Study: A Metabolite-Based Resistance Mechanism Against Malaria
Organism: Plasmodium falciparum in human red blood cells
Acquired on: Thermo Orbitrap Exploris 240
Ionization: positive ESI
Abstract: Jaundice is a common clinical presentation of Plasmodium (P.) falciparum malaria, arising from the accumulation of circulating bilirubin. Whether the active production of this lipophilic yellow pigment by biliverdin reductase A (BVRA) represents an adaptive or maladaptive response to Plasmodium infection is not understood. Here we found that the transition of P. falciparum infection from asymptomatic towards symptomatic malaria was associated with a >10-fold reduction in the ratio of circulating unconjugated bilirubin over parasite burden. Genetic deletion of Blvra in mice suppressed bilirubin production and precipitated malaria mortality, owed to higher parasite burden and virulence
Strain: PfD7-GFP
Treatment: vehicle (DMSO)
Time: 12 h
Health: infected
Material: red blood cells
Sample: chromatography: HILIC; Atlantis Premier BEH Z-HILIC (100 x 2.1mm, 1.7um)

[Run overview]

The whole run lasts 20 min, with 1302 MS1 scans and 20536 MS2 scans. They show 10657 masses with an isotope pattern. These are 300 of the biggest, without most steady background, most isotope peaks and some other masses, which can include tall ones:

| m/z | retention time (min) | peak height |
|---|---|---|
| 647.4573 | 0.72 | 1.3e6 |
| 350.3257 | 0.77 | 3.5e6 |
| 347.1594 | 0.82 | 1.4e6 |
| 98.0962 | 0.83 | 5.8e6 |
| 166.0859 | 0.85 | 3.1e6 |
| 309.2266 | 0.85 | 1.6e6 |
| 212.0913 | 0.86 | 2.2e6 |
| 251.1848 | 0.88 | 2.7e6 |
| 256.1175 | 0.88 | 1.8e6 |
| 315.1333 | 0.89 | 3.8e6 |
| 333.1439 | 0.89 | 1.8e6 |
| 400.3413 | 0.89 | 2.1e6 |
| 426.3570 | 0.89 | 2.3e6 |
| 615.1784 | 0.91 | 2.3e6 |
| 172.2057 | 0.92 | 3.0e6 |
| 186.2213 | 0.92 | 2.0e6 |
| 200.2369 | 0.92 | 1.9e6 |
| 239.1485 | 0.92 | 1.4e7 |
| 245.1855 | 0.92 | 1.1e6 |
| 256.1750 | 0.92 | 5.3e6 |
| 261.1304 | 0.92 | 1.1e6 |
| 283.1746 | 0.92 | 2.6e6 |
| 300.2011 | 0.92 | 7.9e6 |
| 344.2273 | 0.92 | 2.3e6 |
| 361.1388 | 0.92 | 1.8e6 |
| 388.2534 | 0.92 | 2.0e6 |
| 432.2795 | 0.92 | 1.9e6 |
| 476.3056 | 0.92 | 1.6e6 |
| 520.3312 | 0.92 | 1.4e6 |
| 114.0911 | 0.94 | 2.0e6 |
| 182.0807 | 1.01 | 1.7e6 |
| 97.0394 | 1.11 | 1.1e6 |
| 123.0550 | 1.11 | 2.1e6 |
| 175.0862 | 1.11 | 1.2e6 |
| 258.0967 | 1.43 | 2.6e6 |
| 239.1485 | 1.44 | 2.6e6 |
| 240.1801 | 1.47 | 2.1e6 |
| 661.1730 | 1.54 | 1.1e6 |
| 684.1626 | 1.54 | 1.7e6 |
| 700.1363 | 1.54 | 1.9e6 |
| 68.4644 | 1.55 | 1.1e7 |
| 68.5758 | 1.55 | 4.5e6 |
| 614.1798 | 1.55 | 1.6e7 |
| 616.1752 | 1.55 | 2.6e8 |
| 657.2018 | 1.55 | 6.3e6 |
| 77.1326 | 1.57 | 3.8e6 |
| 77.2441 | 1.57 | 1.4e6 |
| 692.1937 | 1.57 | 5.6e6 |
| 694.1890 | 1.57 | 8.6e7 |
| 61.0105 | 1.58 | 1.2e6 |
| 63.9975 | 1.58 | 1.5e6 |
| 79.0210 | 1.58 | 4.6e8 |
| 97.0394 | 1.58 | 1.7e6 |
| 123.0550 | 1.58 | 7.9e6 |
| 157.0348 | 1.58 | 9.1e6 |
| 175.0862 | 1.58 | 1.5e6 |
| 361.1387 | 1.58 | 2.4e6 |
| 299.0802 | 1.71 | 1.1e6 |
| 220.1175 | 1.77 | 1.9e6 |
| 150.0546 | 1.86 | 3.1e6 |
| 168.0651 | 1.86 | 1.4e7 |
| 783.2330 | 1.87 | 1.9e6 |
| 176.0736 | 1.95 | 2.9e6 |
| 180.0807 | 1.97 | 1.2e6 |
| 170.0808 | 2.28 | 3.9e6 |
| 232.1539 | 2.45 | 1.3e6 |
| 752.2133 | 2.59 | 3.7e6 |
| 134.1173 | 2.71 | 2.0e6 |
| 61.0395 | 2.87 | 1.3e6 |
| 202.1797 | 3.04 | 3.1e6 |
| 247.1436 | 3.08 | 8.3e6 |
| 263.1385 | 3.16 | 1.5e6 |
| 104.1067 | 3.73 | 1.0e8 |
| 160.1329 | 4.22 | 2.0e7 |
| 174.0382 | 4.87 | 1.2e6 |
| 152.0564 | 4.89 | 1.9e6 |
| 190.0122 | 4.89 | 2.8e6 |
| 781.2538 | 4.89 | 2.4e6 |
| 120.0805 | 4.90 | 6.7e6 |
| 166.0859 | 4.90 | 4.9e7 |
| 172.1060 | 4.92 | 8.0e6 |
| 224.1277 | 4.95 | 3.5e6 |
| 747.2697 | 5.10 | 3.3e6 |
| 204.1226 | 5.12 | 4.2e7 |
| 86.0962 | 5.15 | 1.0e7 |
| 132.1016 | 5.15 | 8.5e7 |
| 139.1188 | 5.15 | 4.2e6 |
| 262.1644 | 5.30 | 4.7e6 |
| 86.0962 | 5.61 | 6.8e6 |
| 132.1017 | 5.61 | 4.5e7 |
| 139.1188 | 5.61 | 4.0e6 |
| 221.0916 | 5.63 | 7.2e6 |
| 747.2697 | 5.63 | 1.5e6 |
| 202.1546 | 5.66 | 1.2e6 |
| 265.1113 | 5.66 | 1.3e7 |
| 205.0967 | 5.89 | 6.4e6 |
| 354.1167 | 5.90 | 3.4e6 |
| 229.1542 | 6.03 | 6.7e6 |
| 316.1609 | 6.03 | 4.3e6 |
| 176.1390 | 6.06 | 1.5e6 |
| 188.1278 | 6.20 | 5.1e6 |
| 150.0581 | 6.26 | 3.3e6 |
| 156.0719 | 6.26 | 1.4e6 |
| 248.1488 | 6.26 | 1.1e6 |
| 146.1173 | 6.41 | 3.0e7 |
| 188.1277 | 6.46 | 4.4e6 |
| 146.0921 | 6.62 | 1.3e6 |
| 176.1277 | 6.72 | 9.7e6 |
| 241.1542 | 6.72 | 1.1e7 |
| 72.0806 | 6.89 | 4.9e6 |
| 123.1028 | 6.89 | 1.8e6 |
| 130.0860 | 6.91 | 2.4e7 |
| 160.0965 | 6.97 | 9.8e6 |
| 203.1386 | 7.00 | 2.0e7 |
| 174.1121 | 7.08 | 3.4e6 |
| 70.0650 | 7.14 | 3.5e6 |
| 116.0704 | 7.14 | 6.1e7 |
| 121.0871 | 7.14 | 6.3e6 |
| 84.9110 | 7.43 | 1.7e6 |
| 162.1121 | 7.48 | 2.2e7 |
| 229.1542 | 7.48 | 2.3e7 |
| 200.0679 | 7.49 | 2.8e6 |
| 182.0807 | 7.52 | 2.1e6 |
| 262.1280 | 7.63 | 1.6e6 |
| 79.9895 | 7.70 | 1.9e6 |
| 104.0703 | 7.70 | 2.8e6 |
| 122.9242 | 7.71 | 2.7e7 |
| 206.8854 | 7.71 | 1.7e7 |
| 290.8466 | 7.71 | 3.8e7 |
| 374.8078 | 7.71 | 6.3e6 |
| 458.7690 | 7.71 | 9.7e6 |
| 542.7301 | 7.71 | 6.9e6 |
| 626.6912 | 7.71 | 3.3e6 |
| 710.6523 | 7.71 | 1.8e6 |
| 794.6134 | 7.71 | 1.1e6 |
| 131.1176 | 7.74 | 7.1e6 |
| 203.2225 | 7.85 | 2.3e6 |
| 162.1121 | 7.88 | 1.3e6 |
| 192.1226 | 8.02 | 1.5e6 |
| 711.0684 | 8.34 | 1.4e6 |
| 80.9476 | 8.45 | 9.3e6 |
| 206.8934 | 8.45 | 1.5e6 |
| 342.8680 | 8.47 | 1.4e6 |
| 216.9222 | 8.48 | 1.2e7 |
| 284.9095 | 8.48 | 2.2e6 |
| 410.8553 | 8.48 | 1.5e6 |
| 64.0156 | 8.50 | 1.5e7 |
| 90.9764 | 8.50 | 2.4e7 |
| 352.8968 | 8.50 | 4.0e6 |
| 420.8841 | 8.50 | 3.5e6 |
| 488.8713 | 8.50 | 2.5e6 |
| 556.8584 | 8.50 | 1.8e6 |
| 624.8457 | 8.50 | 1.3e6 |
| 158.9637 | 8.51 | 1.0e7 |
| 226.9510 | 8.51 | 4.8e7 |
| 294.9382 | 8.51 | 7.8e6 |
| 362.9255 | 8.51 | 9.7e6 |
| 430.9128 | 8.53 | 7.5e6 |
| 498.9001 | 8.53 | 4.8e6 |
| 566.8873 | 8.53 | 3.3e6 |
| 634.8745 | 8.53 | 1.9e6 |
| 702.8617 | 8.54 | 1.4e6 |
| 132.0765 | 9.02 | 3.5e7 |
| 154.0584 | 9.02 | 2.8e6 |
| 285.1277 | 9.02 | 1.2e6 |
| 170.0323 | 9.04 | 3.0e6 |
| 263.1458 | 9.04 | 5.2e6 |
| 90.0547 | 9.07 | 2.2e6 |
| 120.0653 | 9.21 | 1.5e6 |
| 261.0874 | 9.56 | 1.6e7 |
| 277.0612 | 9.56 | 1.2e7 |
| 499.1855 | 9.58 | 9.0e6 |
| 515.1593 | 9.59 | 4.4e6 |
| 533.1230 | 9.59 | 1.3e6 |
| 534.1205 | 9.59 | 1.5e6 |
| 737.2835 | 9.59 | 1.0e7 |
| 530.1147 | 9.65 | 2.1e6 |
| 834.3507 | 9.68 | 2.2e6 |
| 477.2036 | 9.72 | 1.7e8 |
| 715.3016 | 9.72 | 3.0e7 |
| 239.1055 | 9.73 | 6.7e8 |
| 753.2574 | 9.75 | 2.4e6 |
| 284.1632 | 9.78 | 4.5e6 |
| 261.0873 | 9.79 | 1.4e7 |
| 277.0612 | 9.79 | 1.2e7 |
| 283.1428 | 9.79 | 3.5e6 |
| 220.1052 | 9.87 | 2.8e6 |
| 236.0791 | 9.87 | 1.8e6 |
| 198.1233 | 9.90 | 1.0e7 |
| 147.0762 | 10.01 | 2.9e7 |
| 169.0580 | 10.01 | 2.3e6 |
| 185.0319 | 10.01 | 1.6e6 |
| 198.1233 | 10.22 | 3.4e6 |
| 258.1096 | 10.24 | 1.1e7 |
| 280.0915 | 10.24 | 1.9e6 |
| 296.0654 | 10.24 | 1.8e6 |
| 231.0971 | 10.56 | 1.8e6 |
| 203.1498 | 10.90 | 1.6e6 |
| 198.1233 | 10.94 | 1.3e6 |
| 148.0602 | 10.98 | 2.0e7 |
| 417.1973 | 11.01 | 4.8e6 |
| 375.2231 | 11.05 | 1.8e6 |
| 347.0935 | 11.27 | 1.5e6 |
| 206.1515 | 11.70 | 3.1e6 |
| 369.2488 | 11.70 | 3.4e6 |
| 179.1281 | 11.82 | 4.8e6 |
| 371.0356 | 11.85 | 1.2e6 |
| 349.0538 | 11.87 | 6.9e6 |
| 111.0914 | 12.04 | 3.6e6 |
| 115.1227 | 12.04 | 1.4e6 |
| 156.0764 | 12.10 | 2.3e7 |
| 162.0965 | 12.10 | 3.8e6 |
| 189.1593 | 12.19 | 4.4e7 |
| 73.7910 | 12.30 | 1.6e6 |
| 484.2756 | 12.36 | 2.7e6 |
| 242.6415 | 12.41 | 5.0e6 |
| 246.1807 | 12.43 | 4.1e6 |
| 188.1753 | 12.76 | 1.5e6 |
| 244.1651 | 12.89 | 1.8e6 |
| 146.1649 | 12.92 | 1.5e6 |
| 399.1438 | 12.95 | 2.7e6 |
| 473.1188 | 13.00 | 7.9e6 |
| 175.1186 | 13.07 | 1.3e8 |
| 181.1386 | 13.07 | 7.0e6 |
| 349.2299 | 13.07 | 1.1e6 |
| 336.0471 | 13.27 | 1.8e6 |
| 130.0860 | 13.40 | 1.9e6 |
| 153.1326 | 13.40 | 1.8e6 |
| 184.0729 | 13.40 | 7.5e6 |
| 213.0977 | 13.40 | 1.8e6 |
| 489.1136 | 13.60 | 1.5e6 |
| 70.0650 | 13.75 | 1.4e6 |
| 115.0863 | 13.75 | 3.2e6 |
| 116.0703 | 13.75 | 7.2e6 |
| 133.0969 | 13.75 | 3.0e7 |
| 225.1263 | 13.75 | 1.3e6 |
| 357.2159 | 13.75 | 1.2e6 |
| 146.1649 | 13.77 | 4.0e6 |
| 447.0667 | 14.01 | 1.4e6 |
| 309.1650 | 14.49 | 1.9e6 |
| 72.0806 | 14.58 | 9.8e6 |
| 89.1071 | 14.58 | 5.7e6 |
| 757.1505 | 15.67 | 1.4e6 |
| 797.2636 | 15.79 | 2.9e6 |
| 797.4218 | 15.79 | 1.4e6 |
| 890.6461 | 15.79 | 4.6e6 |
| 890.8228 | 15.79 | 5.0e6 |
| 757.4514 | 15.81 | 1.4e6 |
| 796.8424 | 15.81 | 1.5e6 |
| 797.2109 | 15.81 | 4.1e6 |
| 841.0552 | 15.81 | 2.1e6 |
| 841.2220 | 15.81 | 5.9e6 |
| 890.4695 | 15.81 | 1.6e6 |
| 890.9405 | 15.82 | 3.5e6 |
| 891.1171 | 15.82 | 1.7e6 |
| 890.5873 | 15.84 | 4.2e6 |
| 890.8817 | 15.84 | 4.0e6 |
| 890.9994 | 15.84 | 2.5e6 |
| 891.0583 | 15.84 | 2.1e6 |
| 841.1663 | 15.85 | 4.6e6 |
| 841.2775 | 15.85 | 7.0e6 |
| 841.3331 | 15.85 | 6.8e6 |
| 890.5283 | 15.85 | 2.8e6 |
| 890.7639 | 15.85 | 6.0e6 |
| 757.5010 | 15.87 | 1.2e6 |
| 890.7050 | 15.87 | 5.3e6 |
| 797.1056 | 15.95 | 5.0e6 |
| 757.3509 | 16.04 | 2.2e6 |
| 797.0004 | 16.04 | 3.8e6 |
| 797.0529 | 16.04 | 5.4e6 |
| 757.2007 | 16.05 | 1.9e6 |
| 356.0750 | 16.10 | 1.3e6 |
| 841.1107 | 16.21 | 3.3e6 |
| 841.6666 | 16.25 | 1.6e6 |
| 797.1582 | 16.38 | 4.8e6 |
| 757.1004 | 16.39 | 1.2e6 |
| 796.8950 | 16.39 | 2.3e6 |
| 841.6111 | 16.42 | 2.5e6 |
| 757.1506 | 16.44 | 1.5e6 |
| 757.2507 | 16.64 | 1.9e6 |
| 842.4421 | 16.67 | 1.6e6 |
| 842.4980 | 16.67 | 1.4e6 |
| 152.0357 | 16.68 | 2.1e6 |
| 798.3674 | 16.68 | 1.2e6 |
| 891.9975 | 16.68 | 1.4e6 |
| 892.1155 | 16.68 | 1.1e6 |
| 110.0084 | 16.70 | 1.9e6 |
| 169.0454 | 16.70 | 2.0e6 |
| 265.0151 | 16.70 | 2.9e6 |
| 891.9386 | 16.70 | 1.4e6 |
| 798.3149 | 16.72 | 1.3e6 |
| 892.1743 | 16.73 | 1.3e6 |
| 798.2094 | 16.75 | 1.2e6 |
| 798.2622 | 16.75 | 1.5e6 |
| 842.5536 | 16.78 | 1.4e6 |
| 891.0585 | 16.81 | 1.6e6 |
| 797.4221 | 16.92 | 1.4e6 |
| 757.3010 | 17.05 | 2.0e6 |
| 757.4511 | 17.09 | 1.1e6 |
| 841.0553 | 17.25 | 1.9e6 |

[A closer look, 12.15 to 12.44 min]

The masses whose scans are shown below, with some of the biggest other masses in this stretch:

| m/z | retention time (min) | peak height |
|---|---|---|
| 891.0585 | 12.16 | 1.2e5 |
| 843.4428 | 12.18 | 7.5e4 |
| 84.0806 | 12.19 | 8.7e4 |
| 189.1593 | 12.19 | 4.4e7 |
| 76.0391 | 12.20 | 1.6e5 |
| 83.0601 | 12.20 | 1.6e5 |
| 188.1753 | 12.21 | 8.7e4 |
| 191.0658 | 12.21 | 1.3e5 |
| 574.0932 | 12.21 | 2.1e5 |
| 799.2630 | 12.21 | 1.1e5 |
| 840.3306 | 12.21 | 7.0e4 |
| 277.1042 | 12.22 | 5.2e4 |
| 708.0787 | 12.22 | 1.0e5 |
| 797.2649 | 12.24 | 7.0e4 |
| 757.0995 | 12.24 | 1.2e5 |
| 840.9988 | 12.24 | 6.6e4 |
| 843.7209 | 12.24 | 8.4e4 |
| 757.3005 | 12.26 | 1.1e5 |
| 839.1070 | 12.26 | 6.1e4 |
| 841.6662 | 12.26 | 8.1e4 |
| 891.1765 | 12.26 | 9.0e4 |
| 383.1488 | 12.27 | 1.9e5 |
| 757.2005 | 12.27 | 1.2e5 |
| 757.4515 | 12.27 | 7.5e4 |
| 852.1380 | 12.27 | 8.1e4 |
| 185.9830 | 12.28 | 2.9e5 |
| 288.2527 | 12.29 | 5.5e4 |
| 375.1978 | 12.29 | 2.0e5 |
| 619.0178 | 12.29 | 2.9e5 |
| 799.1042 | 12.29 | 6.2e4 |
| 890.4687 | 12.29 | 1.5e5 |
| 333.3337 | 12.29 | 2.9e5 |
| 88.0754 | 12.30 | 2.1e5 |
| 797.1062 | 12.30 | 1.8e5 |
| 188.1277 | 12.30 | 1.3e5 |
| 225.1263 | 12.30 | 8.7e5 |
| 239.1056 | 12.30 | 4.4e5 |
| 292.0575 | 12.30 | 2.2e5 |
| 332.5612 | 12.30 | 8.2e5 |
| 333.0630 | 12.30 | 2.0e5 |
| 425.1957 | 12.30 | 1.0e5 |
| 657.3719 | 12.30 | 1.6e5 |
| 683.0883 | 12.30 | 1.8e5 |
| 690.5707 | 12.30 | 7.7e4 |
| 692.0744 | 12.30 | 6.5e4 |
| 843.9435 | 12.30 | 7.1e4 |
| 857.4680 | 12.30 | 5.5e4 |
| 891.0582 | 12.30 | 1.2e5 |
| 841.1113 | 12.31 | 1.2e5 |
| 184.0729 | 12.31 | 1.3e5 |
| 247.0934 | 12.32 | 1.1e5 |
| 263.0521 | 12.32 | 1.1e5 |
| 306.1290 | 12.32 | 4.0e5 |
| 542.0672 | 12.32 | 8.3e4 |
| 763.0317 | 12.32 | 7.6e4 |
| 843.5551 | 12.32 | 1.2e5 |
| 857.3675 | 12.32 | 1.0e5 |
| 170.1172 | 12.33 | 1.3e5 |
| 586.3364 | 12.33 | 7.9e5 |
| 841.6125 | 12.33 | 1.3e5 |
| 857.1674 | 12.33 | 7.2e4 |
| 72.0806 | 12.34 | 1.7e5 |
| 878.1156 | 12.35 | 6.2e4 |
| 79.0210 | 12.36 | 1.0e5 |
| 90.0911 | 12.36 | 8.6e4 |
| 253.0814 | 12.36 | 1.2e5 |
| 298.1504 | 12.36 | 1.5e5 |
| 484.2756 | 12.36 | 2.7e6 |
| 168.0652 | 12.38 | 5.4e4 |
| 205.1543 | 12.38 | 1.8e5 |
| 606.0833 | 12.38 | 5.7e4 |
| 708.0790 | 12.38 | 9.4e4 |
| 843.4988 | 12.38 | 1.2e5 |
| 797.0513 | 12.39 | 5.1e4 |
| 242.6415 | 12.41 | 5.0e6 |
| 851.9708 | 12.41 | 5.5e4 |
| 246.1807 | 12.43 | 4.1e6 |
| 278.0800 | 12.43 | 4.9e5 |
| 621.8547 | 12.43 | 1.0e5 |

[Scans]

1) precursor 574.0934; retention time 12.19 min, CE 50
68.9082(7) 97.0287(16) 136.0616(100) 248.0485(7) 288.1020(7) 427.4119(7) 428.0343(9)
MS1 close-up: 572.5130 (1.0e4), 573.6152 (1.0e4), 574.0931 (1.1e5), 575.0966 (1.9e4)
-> Ion C16H26N5O14P2+, likely [M+H]+ of C16H25N5O14P2; structure open. Confidence 0.96.
Candidates for C16H25N5O14P2 [M+H]+, with the chance of each: 0.17 CC1OC(OP(=O)(O)OP(=O)(O)OCC2OC(n3cnc4c(N)ncnc43)C(O)C2O)C(O)C(O)C1O; 0.04 CC(OP(=O)(OCC1OC(n2cnc3c(N)ncnc32)C(O)C1O)OP(=O)(O)O)C(O)C(O)C(O)C=O; 0.79 something else
Annotated peaks: 97.0287 = C5H5O2+; 136.0616 = C5H6N5+

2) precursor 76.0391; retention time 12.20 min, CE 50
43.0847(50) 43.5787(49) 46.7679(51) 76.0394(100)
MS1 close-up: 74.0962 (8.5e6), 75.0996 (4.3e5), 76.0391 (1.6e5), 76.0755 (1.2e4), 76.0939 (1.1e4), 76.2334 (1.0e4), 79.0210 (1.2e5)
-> Best ion formula, uncertain: C2H6NO2+. A better scan would help confirm this. Some main peaks are unassigned, so the spectrum may be mixed.

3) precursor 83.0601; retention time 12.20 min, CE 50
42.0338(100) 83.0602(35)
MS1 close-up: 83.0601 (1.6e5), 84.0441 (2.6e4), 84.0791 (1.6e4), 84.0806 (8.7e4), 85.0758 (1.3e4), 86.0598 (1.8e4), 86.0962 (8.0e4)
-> The ion is C4H7N2+. A better scan would help confirm this. Confidence 0.97.
Annotated peaks: 42.0338 = C2H4N+; 83.0602 = precursor

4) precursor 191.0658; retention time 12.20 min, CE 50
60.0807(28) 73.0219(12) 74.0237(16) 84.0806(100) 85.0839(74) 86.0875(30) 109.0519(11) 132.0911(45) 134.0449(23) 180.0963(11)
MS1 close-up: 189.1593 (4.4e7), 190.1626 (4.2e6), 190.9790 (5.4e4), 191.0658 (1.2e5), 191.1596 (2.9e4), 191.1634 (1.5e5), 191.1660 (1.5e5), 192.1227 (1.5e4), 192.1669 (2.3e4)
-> Ion C6H11N2O5+, likely [M+H]+ of C6H10N2O5; structure open. The spectrum may be mixed.

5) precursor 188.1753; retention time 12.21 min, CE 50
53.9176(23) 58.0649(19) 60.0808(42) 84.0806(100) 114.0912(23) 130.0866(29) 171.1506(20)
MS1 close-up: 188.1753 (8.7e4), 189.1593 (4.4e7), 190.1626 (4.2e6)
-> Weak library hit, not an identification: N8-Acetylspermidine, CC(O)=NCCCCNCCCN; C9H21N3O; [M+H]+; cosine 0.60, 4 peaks. No formula scored well. Small ions: 114.0912 C6H12NO+, 84.0806 C5H10N+, 60.0808 C3H10N+, 58.0649 C3H8N+.

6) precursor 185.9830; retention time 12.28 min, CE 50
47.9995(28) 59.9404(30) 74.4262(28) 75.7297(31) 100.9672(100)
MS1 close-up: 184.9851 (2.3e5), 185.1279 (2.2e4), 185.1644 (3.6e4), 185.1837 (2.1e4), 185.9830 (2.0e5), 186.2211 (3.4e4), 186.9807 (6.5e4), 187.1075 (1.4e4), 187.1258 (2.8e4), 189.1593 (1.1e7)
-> Reads as inorganic or metal-containing ion. A better scan would help confirm this. Confidence 0.78.

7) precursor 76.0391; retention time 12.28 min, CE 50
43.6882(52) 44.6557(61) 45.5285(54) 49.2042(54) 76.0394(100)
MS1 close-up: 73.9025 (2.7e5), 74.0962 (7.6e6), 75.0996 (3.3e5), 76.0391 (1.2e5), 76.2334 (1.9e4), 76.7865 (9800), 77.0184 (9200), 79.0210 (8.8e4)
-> Best ion formula, uncertain: C2H6NO2+. A better scan would help confirm this. Some main peaks are unassigned, so the spectrum may be mixed.

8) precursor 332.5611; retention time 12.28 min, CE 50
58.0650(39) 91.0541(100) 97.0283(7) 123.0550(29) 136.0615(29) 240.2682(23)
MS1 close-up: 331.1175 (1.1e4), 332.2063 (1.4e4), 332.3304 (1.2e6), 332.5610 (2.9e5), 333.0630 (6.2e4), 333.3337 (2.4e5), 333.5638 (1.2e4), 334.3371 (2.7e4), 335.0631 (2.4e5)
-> Reads as multiply charged ion. Another ion of the same compound would help confirm this. Confidence 0.90. The spectrum may be mixed.

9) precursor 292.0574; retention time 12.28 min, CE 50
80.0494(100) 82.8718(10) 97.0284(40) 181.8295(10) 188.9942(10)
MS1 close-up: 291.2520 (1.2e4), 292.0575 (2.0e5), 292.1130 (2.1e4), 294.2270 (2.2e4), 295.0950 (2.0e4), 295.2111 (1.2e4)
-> Best ion formula, uncertain: C10H15NO7P+. Confidence 0.51.
Candidates for C10H15NO7P [M]+, with the chance of each: 0.10 O=P(O)(O)OCC1OC([n+]2ccccc2)C(O)C1O; 0.90 something else
Annotated peaks: 80.0494 = C5H6N+; 97.0284 = C5H5O2+; 188.9942 = C6H6O5P+

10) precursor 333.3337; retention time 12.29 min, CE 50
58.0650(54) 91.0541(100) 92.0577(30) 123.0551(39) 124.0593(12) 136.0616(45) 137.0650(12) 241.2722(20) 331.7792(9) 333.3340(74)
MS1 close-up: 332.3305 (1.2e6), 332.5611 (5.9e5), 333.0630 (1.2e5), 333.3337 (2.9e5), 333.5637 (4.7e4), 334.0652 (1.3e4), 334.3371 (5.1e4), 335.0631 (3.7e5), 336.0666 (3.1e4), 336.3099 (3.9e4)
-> The ion is C23H42N+. The selected precursor is its M+1 isotope peak.

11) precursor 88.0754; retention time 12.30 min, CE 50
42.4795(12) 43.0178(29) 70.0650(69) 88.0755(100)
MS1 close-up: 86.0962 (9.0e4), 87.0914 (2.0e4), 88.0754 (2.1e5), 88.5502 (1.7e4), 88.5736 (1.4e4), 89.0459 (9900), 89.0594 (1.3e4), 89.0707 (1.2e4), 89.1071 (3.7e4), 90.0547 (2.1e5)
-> The ion is C4H10NO+. May be an in-source fragment. Confidence 1.00.
Annotated peaks: 43.0178 = C2H3O+; 70.0650 = C4H8N+; 88.0755 = precursor

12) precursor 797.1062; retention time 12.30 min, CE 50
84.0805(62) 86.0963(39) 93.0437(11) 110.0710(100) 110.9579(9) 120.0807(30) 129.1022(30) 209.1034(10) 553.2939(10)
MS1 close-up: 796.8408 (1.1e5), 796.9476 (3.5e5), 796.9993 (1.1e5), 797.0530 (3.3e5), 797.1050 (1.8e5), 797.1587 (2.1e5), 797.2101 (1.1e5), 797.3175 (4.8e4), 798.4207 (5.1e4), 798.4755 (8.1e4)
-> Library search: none. No formula scored well. Small ions: 129.1022 C6H13N2O+, 120.0807 C8H10N+, 110.0710 C5H8N3+, 86.0963 C5H12N+, 84.0805 C5H10N+. The spectrum may be mixed.

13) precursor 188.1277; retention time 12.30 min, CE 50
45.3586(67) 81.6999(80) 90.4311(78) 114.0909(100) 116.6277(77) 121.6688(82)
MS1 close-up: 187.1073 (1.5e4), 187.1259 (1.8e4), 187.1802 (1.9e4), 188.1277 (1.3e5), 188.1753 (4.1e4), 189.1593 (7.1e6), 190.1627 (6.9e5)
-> The ion is C9H18NO3+. A better scan would help confirm this. Some main peaks are unassigned, so the spectrum may be mixed.

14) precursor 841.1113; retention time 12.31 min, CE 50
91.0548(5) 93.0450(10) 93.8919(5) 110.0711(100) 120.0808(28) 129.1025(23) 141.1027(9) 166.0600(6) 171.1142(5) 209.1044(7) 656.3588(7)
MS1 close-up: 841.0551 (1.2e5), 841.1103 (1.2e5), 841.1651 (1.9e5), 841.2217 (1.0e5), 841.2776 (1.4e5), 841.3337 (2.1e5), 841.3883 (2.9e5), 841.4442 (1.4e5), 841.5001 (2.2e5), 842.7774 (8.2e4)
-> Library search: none. No formula scored well. Small ions: 129.1025 C6H13N2O+, 120.0808 C8H10N+, 110.0711 C5H8N3+, 93.0450 C5H5N2+. The spectrum may be mixed.

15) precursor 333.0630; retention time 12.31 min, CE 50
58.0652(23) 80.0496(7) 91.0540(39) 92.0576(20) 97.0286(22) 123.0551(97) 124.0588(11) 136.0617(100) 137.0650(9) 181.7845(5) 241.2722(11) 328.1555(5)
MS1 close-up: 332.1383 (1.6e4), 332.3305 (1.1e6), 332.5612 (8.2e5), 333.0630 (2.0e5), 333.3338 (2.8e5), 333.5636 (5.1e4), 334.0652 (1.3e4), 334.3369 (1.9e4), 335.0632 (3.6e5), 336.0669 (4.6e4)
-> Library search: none. No formula scored well. Small ions: 136.0617 C5H6N5+, 123.0551 C6H7N2O+, 97.0286 C5H5O2+, 91.0540 C7H7+, 80.0496 C5H6N+, 58.0652 C3H8N+. The spectrum may be mixed.

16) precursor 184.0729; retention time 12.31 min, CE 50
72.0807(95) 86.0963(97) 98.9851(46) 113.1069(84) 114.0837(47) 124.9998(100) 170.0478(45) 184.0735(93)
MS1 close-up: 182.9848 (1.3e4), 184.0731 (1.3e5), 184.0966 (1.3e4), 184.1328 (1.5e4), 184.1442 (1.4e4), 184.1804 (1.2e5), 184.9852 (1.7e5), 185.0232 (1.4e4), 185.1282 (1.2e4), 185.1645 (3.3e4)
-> Likely Phosphocholine, C[N+](C)(C)CCOP(=O)([O-])O (C5H15NO4P, [M]+). Confidence 0.88. The spectrum may be mixed.
Candidates for C5H14NO4P [M]+, with the chance of each: 0.88 Phosphocholine, C[N+](C)(C)CCOP(=O)([O-])O; 0.12 something else
Annotated peaks: 72.0807 = C4H10N+; 86.0963 = C5H12N+; 98.9851 = H4O4P+; 124.9998 = C2H6O4P+; 184.0735 = precursor

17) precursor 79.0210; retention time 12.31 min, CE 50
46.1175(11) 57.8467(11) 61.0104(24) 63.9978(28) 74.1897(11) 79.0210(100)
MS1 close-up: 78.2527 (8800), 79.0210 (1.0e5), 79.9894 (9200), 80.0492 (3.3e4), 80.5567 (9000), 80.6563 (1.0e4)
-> Likely Dimethyl sulfoxide, C[S+](C)[O-] (C2H6OS, [M+H]+). Confidence 0.89.
Candidates for C2H6OS [M+H]+, with the chance of each: 0.89 Dimethyl sulfoxide, C[S+](C)[O-]; 0.11 something else
Annotated peaks: 61.0104 = C2H5S+; 79.0210 = precursor

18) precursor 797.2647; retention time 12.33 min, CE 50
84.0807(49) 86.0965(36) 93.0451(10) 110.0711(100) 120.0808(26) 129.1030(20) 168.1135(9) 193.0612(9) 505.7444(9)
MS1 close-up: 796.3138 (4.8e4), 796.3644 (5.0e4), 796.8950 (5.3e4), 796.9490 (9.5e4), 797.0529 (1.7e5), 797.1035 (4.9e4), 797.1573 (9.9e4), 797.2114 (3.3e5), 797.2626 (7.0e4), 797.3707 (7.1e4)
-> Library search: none. No formula scored well. Small ions: 120.0808 C8H10N+, 110.0711 C5H8N3+, 86.0965 C5H12N+, 84.0807 C5H10N+. The spectrum may be mixed.

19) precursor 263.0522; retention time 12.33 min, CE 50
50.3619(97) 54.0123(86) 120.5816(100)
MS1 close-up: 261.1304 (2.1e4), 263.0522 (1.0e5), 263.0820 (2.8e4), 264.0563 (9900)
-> Best ion formula, uncertain: C6H16O9P+. A better scan would help confirm this. Some main peaks are unassigned, so the spectrum may be mixed.

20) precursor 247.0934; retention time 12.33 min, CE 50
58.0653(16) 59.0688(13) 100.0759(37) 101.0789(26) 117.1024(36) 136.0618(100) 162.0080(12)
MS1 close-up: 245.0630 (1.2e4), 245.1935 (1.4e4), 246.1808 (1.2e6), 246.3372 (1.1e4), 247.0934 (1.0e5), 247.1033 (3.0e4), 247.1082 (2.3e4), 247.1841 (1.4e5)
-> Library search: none. No formula scored well. Small ions: 136.0618 C5H6N5+, 117.1024 C5H13N2O+, 100.0759 C5H10NO+, 58.0653 C3H8N+. The spectrum may be mixed.

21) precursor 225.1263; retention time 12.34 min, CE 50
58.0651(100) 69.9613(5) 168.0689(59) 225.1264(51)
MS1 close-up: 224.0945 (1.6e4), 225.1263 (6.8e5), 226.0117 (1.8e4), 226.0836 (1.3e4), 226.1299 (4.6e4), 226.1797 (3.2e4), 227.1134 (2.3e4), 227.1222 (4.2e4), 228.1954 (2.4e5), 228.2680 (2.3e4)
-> Ion C8H21N2O3S+, likely [M+H]+ of C8H20N2O3S; structure open. Confidence 0.79.
Annotated peaks: 58.0651 = C3H8N+; 168.0689 = C5H14NO3S+; 225.1264 = precursor

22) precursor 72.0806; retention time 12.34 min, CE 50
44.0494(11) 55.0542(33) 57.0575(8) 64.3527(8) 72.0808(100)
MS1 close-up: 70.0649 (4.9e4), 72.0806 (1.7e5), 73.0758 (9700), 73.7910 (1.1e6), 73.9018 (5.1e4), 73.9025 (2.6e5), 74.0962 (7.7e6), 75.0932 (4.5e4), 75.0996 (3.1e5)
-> Ion C4H10N+, likely [M+H]+ of C4H9N; structure open. Confidence 0.91.
Candidates, with the chance of each: 0.21 Pyrrolidine, C1CCNC1 as [M+H]+; 0.05 1-amino-2-methylpropan-2-ol, CC(C)(O)CN as [M+H-H2O]+; 0.74 something else
Annotated peaks: 44.0494 = C2H6N+; 55.0542 = C4H7+; 72.0808 = precursor

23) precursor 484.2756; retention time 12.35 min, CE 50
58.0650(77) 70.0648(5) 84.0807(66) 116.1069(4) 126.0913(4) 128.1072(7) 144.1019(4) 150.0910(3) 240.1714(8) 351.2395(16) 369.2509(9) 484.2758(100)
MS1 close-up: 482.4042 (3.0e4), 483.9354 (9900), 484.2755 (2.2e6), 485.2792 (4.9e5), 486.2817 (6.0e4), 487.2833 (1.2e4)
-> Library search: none. Candidate ion formulas, none certain: C21H42NO11+, score 0.11. Small ions: 128.1072 C7H14NO+, 126.0913 C7H12NO+, 116.1069 C6H14NO+, 84.0807 C5H10N+, 70.0648 C4H8N+, 58.0650 C3H8N+.

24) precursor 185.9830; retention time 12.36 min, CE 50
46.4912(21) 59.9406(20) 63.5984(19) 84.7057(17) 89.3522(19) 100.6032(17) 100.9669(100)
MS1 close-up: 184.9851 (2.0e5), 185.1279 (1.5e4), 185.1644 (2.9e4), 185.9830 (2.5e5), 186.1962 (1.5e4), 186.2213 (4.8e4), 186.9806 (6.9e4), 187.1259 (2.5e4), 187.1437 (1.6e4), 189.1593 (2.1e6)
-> Reads as inorganic or metal-containing ion. A better scan would help confirm this. Confidence 0.78.

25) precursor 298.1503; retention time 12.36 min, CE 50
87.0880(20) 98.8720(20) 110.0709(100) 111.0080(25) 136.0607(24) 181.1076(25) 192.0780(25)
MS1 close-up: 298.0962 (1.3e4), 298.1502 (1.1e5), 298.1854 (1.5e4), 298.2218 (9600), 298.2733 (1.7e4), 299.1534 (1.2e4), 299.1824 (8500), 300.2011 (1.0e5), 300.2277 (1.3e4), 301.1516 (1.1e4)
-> Ion C12H20N5O4+, likely [M+H]+ of C12H19N5O4; structure open. A better scan would help confirm this. Confidence 0.93.
Candidates for C12H19N5O4 [M+H]+, with the chance of each: 0.19 CC(NC(=O)C(C)NC(=O)C(N)Cc1cnc[nH]1)C(=O)O; 0.04 CC(N)C(=O)NC(Cc1cnc[nH]1)C(=O)NC(C)C(=O)O; 0.77 something else
Annotated peaks: 110.0709 = C5H8N3+; 111.0080 = C5H3O3+; 181.1076 = C8H13N4O+

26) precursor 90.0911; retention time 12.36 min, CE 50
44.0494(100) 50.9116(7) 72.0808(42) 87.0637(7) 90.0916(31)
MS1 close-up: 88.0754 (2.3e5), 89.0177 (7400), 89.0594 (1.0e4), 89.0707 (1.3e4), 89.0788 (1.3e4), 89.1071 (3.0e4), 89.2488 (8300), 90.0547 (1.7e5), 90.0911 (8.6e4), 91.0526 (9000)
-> Likely Dimethylethanolamine, CN(C)CCO (C4H11NO, [M+H]+). Confidence 0.76. The spectrum may be mixed.
Candidates for C4H11NO [M+H]+, with the chance of each: 0.76 Dimethylethanolamine, CN(C)CCO; 0.24 something else
Annotated peaks: 44.0494 = C2H6N+; 72.0808 = C4H10N+; 90.0916 = precursor

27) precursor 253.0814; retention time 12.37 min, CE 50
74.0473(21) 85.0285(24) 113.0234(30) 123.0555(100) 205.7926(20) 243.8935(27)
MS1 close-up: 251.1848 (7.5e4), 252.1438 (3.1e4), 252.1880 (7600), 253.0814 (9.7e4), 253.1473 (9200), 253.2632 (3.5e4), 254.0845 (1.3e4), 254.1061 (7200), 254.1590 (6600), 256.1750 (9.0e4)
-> The ion is C11H13N2O5+. Confidence 0.99.
Annotated peaks: 85.0285 = C4H5O2+; 113.0234 = C5H5O3+; 123.0555 = C6H7N2O+

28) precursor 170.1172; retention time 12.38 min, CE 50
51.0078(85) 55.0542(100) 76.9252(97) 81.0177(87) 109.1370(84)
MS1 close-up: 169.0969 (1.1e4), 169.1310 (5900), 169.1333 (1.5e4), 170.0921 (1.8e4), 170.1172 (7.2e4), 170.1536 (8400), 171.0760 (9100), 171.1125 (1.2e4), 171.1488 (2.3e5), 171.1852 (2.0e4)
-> The ion is C9H16NO2+. Some main peaks are unassigned, so the spectrum may be mixed.

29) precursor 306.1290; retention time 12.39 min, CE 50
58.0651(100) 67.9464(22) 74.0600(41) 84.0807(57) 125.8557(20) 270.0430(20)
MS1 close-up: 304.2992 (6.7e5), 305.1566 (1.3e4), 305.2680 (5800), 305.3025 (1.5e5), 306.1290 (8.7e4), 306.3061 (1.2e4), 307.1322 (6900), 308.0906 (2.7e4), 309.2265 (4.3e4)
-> Ion C11H20N3O7+, likely [M+H]+ of C11H19N3O7; structure open. A better scan would help confirm this. Confidence 0.91.
Annotated peaks: 58.0651 = C3H8N+; 74.0600 = C3H8NO+; 84.0807 = C5H10N+

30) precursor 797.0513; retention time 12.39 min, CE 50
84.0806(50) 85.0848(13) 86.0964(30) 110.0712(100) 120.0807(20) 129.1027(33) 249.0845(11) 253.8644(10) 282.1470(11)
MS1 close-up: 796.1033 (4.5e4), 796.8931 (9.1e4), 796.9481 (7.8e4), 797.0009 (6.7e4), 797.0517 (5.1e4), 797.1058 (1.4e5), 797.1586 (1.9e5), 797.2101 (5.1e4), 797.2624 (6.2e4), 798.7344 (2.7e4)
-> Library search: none. No formula scored well. Small ions: 120.0807 C8H10N+, 110.0712 C5H8N3+, 86.0964 C5H12N+, 84.0806 C5H10N+. The spectrum may be mixed.

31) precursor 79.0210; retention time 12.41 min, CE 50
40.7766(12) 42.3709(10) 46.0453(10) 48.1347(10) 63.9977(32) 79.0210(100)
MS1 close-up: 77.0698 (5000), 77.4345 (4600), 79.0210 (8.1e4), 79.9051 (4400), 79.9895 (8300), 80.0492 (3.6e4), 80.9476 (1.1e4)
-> The ion is C2H7OS+. A better scan would help confirm this.

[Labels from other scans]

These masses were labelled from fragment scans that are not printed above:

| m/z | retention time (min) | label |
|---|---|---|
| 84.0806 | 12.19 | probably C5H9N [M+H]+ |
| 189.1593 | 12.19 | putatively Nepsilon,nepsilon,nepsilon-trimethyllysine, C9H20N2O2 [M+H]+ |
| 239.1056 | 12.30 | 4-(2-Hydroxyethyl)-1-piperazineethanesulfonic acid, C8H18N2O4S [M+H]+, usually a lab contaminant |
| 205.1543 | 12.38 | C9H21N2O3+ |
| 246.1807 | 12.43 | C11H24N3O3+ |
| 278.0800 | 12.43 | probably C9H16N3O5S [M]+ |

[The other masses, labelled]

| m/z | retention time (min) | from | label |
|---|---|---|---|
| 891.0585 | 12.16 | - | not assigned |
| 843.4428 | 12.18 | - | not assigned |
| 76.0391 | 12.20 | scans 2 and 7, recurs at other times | tentatively C2H6NO2+ (the spectrum may be mixed) (perhaps background, or a peak's tail) |
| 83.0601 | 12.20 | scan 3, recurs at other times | probably C4H7N2+ (perhaps background, or a peak's tail) |
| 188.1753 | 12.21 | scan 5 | not assigned |
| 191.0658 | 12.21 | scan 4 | probably C6H10N2O5 [M+H]+ (the spectrum may be mixed) |
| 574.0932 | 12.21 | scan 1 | probably C16H25N5O14P2 [M+H]+ |
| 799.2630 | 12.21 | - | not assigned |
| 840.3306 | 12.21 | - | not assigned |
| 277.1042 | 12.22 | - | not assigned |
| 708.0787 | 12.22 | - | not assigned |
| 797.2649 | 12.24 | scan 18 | not assigned |
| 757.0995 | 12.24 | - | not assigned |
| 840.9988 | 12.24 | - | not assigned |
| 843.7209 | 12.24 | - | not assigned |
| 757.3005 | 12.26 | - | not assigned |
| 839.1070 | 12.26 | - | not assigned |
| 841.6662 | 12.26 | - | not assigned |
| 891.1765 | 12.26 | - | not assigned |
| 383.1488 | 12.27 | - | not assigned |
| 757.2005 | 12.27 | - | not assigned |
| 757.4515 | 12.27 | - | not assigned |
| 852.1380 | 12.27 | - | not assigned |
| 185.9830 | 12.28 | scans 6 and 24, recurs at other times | probably an inorganic or metal-containing ion (perhaps background, or a peak's tail) |
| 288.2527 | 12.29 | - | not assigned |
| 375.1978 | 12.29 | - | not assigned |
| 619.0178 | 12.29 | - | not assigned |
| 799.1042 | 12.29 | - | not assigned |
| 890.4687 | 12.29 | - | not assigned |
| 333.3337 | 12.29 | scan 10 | perhaps an isotope peak of C23H42N+ |
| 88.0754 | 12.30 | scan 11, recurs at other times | C4H10NO+ (perhaps background, or a peak's tail) |
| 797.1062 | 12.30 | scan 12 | not assigned |
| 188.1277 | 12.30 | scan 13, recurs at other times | probably C9H18NO3+ (the spectrum may be mixed) (perhaps background, or a peak's tail) |
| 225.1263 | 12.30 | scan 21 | probably C8H20N2O3S [M+H]+ |
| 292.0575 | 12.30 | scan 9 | tentatively C10H15NO7P+ |
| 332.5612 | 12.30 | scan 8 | probably a multiply charged ion |
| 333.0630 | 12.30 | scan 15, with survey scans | probably an isotope peak of 332.5612 |
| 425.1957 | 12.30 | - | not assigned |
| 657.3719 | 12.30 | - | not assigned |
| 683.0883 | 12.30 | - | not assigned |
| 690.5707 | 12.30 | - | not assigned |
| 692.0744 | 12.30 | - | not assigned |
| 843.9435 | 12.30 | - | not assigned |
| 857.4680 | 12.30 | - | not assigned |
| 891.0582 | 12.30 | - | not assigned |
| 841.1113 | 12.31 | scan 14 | not assigned |
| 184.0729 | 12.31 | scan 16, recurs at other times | likely Phosphocholine, C5H15NO4P [M]+ (the spectrum may be mixed) (perhaps background, or a peak's tail) |
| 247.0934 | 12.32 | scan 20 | not assigned |
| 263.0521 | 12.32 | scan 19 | tentatively C6H16O9P+ (the spectrum may be mixed) |
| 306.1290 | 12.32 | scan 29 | probably C11H19N3O7 [M+H]+ |
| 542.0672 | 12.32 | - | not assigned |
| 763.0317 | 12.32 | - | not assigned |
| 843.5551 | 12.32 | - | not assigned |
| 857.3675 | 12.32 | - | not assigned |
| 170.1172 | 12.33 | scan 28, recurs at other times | probably C9H16NO2+ (the spectrum may be mixed) (perhaps background, or a peak's tail) |
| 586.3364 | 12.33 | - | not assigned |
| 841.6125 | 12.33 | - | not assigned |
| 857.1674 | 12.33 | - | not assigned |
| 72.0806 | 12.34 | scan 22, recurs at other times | probably C4H9N [M+H]+ (perhaps background, or a peak's tail) |
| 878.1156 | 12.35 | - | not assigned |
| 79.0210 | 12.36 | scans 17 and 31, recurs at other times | likely Dimethyl sulfoxide, C2H6OS [M+H]+, usually a lab contaminant (perhaps background, or a peak's tail) |
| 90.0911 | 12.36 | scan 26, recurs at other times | likely Dimethylethanolamine, C4H11NO [M+H]+ (the spectrum may be mixed) (perhaps background, or a peak's tail) |
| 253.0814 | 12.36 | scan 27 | C11H13N2O5+ |
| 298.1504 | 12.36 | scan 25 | probably C12H19N5O4 [M+H]+ |
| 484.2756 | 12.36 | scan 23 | not assigned |
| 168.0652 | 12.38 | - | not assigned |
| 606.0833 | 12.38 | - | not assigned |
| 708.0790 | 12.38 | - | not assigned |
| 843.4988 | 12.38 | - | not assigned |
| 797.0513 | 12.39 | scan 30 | not assigned |
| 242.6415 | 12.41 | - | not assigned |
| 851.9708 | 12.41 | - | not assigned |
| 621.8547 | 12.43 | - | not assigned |